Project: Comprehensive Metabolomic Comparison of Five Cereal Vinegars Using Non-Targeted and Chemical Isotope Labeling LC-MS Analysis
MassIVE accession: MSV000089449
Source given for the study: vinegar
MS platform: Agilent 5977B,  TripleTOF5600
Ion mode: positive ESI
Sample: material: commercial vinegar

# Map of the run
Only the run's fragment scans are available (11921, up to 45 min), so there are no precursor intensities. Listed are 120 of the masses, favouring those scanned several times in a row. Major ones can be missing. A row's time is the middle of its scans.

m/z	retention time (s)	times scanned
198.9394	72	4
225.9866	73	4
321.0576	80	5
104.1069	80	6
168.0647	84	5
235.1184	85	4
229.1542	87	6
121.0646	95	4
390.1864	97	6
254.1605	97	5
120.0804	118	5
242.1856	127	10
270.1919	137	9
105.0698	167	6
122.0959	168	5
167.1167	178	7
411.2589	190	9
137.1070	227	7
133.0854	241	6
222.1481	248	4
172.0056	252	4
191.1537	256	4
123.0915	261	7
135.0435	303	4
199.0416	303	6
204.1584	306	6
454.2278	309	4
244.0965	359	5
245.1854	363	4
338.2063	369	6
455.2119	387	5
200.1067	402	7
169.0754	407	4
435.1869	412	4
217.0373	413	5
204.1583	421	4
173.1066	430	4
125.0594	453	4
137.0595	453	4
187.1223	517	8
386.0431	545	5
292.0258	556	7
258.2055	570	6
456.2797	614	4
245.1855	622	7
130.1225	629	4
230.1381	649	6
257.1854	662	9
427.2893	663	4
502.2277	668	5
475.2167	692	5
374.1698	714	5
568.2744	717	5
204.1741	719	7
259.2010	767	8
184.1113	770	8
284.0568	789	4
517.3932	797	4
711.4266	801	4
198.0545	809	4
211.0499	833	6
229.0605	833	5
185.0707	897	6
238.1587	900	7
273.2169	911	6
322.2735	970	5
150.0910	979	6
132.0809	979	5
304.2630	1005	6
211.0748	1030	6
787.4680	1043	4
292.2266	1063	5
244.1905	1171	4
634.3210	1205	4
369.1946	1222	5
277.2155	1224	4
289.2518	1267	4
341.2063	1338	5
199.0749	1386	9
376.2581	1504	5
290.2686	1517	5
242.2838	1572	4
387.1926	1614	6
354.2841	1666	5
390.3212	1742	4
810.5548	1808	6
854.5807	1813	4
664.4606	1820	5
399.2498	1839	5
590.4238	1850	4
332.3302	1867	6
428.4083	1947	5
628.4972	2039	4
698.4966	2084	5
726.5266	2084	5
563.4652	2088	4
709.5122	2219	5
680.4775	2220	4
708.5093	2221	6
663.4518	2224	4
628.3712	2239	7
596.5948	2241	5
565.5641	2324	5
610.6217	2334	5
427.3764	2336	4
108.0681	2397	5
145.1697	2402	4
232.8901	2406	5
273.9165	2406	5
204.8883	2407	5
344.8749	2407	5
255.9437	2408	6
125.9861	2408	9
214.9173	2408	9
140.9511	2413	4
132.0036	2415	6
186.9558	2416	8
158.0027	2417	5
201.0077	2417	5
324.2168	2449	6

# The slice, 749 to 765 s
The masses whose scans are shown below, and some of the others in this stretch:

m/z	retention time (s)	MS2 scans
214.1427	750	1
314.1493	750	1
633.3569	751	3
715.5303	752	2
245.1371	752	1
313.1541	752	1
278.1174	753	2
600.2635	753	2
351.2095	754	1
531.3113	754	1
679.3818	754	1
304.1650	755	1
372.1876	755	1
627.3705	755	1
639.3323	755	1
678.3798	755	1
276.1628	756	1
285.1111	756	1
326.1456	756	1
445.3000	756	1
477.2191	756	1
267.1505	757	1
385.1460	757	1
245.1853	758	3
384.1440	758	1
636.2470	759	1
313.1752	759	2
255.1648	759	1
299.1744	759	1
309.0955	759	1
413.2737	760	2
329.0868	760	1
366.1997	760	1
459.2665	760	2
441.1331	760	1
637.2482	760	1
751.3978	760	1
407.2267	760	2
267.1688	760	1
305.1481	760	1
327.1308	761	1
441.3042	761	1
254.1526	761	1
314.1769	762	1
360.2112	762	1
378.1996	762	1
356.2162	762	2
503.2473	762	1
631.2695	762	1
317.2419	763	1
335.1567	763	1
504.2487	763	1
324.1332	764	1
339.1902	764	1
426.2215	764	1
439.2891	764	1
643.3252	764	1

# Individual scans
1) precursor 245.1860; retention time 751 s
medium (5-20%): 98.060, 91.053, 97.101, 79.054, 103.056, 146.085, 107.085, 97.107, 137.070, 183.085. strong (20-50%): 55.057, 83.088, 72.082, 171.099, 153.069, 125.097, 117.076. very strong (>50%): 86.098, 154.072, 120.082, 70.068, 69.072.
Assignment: Small ions: 125.097 C8H13O+, 107.085 C8H11+, 97.101 C7H13+, 72.082 C4H10N+.

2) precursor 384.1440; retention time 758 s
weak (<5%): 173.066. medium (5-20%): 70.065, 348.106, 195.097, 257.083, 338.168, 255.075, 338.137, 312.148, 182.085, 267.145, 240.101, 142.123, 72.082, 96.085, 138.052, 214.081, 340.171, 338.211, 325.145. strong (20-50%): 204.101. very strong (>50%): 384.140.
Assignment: Small ions: 70.065 C4H8N+. Commonly read as 70.065 (proline immonium), though other structures fit.

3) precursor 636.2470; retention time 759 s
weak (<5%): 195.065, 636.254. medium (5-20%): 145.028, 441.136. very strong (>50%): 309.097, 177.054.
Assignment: Ion C27H42NO16+, likely [M+NH4]+ of C27H38O16; structure open. Estimated probability 0.98. Class: Cinnamic acids and derivatives.
Peak assignments:
636.254 = C27H42NO16+ (precursor)
309.097 = C15H17O7+
177.054 = C10H9O3+
145.028 = C9H5O2+

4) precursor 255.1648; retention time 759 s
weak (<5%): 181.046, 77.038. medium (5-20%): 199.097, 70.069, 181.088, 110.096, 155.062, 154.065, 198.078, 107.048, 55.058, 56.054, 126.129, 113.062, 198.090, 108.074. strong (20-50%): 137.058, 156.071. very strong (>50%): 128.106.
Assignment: Small ions: 126.129 C8H16N+, 110.096 C7H12N+.

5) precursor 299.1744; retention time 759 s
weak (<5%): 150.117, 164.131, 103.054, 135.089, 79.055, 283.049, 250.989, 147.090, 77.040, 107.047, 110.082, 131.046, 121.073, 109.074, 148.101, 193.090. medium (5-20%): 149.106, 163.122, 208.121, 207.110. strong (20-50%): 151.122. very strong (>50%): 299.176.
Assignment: Formula candidates: C18H23N2O2+, score 0.92. Top candidate: [M+H]+ of C18H22N2O2. If C18H23N2O2+: peaks explained: 163.122 C10H15N2+, 151.122 C9H15N2+, 149.106 C9H13N2+, 103.054 C8H7+, 79.055 C6H7+.

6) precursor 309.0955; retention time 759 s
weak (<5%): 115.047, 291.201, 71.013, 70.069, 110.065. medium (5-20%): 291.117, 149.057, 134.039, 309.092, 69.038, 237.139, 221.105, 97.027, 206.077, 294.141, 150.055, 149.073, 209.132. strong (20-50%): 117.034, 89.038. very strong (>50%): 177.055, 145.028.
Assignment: Ion C15H17O7+, likely [M+H]+ of C15H16O7; structure open. Estimated probability 0.81. Class: Cinnamic acids and derivatives. This scan alone may not settle the call.
Peak assignments:
177.055 = C10H9O3+ (loss of C5H8O4)
145.028 = C9H5O2+ (loss of C6H12O5)
117.034 = C8H5O+ (loss of C7H12O6)
89.038 = C7H5+

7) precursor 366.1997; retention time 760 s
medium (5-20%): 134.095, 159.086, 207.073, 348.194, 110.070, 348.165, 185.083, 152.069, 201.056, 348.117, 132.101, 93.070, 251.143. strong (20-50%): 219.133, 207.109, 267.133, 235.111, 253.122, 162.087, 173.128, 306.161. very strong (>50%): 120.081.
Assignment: Small ions: 120.081 C8H10N+, 93.070 C7H9+. Commonly read as 120.081 (phenylalanine immonium), though other structures fit.

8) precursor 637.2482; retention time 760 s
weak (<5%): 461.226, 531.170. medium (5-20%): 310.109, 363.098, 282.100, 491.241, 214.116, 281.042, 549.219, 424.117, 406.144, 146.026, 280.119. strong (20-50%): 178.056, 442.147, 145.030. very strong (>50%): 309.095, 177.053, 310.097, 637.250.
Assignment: Best ion formula, uncertain: C27H42NO16+. What was isolated is the M+1 isotope of that ion.

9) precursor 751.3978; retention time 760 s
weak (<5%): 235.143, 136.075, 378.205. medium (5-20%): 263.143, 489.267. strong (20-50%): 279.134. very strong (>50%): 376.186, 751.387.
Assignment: Ion C39H55N6O9+, likely [M+H]+ of C39H54N6O9; structure open. Estimated probability 0.95. Class: Polypeptides.
Peak assignments:
376.186 = C19H26N3O5+
263.143 = C19H19O+
Candidates for C39H54N6O9 [M+H]+, with the chance of each:
0.07 CCC(C)C(NC(=O)C(NC(=O)C(N)Cc1ccc(O)cc1)C(C)C)C(=O)N1CCCC1C(=O)N1CCCC1C(=O)NC(Cc1ccc(O)cc1)C(=O)O (in silico)
0.06 CC(C)CC(NC(=O)C(NC(=O)C(N)Cc1ccc(O)cc1)C(C)C)C(=O)N1CCCC1C(=O)N1CCCC1C(=O)NC(Cc1ccc(O)cc1)C(=O)O (in silico)
0.87 not listed

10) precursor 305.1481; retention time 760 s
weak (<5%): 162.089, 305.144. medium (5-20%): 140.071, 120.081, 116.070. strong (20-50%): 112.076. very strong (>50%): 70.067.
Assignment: Ion C16H21N2O4+, likely [M+H]+ of C16H20N2O4; structure open. Much of the strong signal is not assigned to this ion.

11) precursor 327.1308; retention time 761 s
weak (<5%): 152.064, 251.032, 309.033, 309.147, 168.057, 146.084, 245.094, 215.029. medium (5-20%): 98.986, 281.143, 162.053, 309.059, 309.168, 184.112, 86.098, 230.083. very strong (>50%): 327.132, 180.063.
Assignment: Appears at about the same time as scan 10, and together they fit one molecule, C16H20N2O4, as [M+H]+ there and [M+Na]+ here. The ion is then C16H20N2NaO4+.
Peak assignments:
327.132 = C16H20N2NaO4+ (precursor)
184.112 = C13H14N+ (loss of C3H6NNaO4)
180.063 = C7H11NNaO3+ (loss of C9H9NO)
162.053 = C7H9NNaO2+ (loss of C9H11NO2)

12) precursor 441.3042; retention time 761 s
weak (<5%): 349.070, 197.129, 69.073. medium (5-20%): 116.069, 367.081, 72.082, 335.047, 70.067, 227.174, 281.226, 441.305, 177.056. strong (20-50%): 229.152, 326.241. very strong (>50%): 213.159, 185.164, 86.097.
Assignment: Best ion formula, uncertain: C22H41N4O5+. This scan alone may not settle the call. Estimated probability 0.69.
Peak assignments:
441.305 = C22H41N4O5+ (precursor)
213.159 = C11H21N2O2+
197.129 = C10H17N2O2+
185.164 = C10H21N2O+
177.056 = C10H9O3+
86.097 = C5H12N+
72.082 = C4H10N+

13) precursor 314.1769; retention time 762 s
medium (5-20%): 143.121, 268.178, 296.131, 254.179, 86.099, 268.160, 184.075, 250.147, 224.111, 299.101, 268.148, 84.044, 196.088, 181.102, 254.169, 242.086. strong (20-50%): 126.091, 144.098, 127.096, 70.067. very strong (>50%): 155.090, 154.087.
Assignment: Best ion formula, uncertain: C15H25N2O5+. What was isolated is the M+1 isotope of that ion.

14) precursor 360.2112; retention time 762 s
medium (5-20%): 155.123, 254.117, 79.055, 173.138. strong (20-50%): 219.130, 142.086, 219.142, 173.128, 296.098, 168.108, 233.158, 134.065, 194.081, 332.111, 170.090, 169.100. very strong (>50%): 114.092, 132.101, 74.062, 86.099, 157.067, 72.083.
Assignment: Small ions: 79.055 C6H7+.

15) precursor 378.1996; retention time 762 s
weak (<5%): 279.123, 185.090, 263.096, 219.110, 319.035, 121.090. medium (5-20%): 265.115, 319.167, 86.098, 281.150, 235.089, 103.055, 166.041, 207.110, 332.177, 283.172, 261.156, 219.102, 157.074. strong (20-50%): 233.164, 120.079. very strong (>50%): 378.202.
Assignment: Ion C17H29N3NaO5+, likely [M+Na]+ of C17H29N3O5; structure open. Another ion of the same compound would help confirm this. Estimated probability 0.74.
Peak assignments:
378.202 = C17H29N3NaO5+ (precursor)
319.167 = C17H23N2O4+
281.150 = C14H21N2O4+ (loss of C3H8NNaO)
279.123 = C15H19O5+
265.115 = C11H18N2NaO4+ (loss of C6H11NO)
261.156 = C13H22N2NaO2+ (loss of C4H7NO3)
233.164 = C14H21N2O+ (loss of C3H8NNaO4)
219.110 = C10H16N2NaO2+ (loss of C7H13NO3)
219.102 = C13H15O3+
207.110 = C9H16N2NaO2+ (loss of C8H13NO3)
185.090 = C6H14N2NaO3+ (loss of C11H15NO2)
157.074 = C8H10N2Na+
120.079 = C6H11NNa+
103.055 = C8H7+

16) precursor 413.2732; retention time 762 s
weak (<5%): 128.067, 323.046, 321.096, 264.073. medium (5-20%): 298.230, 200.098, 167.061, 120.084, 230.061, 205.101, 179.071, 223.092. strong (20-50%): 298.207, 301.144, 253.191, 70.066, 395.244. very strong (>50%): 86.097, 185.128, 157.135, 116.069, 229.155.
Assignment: Tentatively CCC(C)C(N)C(=O)NC(CC(C)C)C(=O)NC(C)C(=O)N1CCCC1C(=O)O or a related isomer (C20H36N4O5, [M+H]+). Estimated probability 0.51. Class: Polypeptides.
Peak assignments:
395.244 = C20H33N3O5+•
298.230 = C19H28N3+
253.191 = C14H25N2O2+ (loss of C6H12N2O3)
229.155 = C11H21N2O3+ (loss of C9H16N2O2)
205.101 = C16H13+
185.128 = C9H17N2O2+
179.071 = C10H11O3+
167.061 = C11H7N2+
86.097 = C5H12N+
70.066 = C4H8N+

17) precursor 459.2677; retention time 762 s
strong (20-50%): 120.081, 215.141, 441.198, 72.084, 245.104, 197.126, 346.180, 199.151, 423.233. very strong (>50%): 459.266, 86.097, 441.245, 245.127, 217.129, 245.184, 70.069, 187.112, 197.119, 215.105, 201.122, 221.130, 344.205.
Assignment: Small ions: 120.081 C8H10N+, 86.097 C5H12N+. Commonly read as 120.081 (phenylalanine immonium), 86.097 (leucine or isoleucine immonium), though other structures fit.

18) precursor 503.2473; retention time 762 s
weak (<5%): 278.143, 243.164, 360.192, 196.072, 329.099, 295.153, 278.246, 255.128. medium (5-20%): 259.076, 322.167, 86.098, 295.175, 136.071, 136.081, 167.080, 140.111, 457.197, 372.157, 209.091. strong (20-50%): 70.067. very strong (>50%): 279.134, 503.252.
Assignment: Best ion formula, uncertain: C25H35N4O7+. This scan alone may not settle the call. Estimated probability 0.76.
Peak assignments:
503.252 = C25H35N4O7+ (precursor)
457.197 = C24H29N2O7+ (loss of CH6N2)
372.157 = C19H22N3O5+ (loss of C6H13NO2)
360.192 = C19H26N3O4+ (loss of C6H9NO3)
279.134 = C14H19N2O4+
259.076 = C18H11O2+
209.091 = C10H13N2O3+
196.072 = C8H10N3O3+
136.071 = C3H10N3O3+

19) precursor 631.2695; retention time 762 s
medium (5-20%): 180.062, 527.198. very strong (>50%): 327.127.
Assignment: Elutes with scan 10, and the two masses fit one molecule, C16H20N2O4, as [M+H]+ there and [2M+Na]+ here. The ion is then C32H40N4NaO8+.
Peak assignments:
327.127 = C11H20N4NaO6+

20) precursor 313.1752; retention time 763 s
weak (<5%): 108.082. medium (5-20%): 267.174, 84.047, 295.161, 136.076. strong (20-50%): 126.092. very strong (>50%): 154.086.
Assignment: Ion C15H25N2O5+, likely [M+H]+ of C15H24N2O5; structure open. Estimated probability 0.95. Class: Carboxylic acids and derivatives.
Peak assignments:
154.086 = C8H12NO2+ (loss of C7H13NO3)
136.076 = C8H10NO+ (loss of C7H15NO4)
126.092 = C7H12NO+ (loss of C8H13NO4)

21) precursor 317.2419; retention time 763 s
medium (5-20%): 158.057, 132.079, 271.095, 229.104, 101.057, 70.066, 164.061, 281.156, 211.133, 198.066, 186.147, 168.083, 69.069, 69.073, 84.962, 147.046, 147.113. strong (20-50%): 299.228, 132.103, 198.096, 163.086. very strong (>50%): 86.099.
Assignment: Small ions: 70.066 C4H8N+, 69.069 C5H9+. Commonly read as 70.066 (proline immonium), though other structures fit.

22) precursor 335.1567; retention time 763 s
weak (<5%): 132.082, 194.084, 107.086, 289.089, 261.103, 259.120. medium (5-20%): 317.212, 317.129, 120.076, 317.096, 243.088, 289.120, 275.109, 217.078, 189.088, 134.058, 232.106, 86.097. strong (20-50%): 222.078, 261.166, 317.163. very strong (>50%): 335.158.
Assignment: Elutes with scan 20, and the two masses fit one molecule, C15H24N2O5, as [M+H]+ there and [M+Na]+ here. So this ion is probably C15H24N2NaO5+.

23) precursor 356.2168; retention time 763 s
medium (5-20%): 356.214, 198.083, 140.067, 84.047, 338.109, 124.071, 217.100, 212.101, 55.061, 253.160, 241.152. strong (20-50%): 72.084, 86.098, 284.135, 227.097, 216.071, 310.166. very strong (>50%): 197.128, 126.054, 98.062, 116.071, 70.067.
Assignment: Composition C17H30N3O5+; not identified further. This scan alone may not settle the call.

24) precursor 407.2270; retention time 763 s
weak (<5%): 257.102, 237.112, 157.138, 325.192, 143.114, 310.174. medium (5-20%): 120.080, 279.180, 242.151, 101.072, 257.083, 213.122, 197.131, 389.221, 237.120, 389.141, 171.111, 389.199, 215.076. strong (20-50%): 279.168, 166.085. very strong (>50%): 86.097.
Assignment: Ion C20H31N4O5+, likely [M+H]+ of C20H30N4O5; structure open. Estimated probability 0.82.
Peak assignments:
389.221 = C20H29N4O4+ (loss of H2O)
279.180 = C14H23N4O2+ (loss of C6H8O3)
279.168 = C10H23N4O5+ (loss of C10H8)
242.151 = C11H20N3O3+ (loss of C9H11NO2)
237.120 = C7H17N4O5+ (loss of C13H14)
237.112 = C13H17O4+ (loss of C7H14N4O)
215.076 = C7H11N4O4+ (loss of C13H20O)
120.080 = C8H10N+
86.097 = C5H12N+
Candidates for C20H30N4O5 [M+H]+, with the chance of each:
0.06 Gln-Leu-Phe, CC(C)CC(NC(=O)C(N)CCC(N)=O)C(=O)NC(Cc1ccccc1)C(=O)O
0.05 Leu-Gln-Phe, CC(C)CC(N)C(=O)NC(CCC(N)=O)C(=O)NC(Cc1ccccc1)C(=O)O
0.05 Gln-Ile-Phe, CCC(C)C(NC(=O)C(N)CCC(N)=O)C(=O)NC(Cc1ccccc1)C(=O)O
0.84 not listed

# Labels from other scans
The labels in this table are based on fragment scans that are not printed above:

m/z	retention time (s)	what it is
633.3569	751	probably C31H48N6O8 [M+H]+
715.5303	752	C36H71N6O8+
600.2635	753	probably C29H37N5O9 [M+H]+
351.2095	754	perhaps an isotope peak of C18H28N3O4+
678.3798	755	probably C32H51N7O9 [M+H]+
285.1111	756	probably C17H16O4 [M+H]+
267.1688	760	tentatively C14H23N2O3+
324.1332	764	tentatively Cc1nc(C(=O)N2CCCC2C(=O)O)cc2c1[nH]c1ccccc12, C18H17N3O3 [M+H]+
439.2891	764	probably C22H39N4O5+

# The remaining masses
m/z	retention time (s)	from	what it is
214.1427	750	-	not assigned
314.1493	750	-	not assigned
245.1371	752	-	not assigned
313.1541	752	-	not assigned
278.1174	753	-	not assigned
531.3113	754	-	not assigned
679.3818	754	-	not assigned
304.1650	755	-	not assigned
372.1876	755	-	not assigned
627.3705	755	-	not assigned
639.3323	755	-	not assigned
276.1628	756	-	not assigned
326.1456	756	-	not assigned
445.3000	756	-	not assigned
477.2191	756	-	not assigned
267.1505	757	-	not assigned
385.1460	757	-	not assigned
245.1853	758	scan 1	not assigned
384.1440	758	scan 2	not assigned
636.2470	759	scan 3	probably C27H38O16 [M+NH4]+
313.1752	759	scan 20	probably C15H24N2O5 [M+H]+
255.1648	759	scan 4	not assigned
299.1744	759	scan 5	not assigned
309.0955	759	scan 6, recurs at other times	probably C15H16O7 [M+H]+ (perhaps background, or a peak's tail)
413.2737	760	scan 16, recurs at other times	tentatively CCC(C)C(N)C(=O)NC(CC(C)C)C(=O)NC(C)C(=O)N1CCCC1C(=O)O or an isomer, C20H36N4O5 [M+H]+ (perhaps background, or a peak's tail)
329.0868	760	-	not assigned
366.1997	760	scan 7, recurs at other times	not assigned (perhaps background, or a peak's tail)
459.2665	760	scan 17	not assigned
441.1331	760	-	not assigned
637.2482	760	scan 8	perhaps an isotope peak of C27H42NO16+
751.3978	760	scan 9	probably C39H54N6O9 [M+H]+
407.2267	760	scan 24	probably C20H30N4O5 [M+H]+
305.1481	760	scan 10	probably C16H20N2O4 [M+H]+ (the spectrum may be mixed)
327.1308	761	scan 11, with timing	probably [M+Na]+ of the molecule that gives 305.1481 (C16H20N2O4)
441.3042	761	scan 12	tentatively C22H41N4O5+
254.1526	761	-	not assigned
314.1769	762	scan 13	perhaps an isotope peak of C15H25N2O5+
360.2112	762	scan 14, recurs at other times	not assigned (perhaps background, or a peak's tail)
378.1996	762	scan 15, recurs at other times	probably C17H29N3O5 [M+Na]+ (perhaps background, or a peak's tail)
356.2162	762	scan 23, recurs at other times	probably C17H30N3O5+ (perhaps background, or a peak's tail)
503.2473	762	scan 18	tentatively C25H35N4O7+
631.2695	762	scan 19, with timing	probably [2M+Na]+ of the molecule that gives 305.1481 (C16H20N2O4)
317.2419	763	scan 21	not assigned
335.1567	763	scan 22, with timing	probably [M+Na]+ of the molecule that gives 313.1752 (C15H24N2O5)
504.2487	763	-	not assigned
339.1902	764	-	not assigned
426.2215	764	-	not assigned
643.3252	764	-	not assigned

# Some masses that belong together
- At 759 s, 2 masses probably come from one molecule, C15H24N2O5: 313.1752 [M+H]+ and 335.1567 [M+Na]+.
- At 760 s, 3 masses probably come from one molecule, C16H20N2O4: 305.1481 [M+H]+, 327.1308 [M+Na]+ and 631.2695 [2M+Na]+.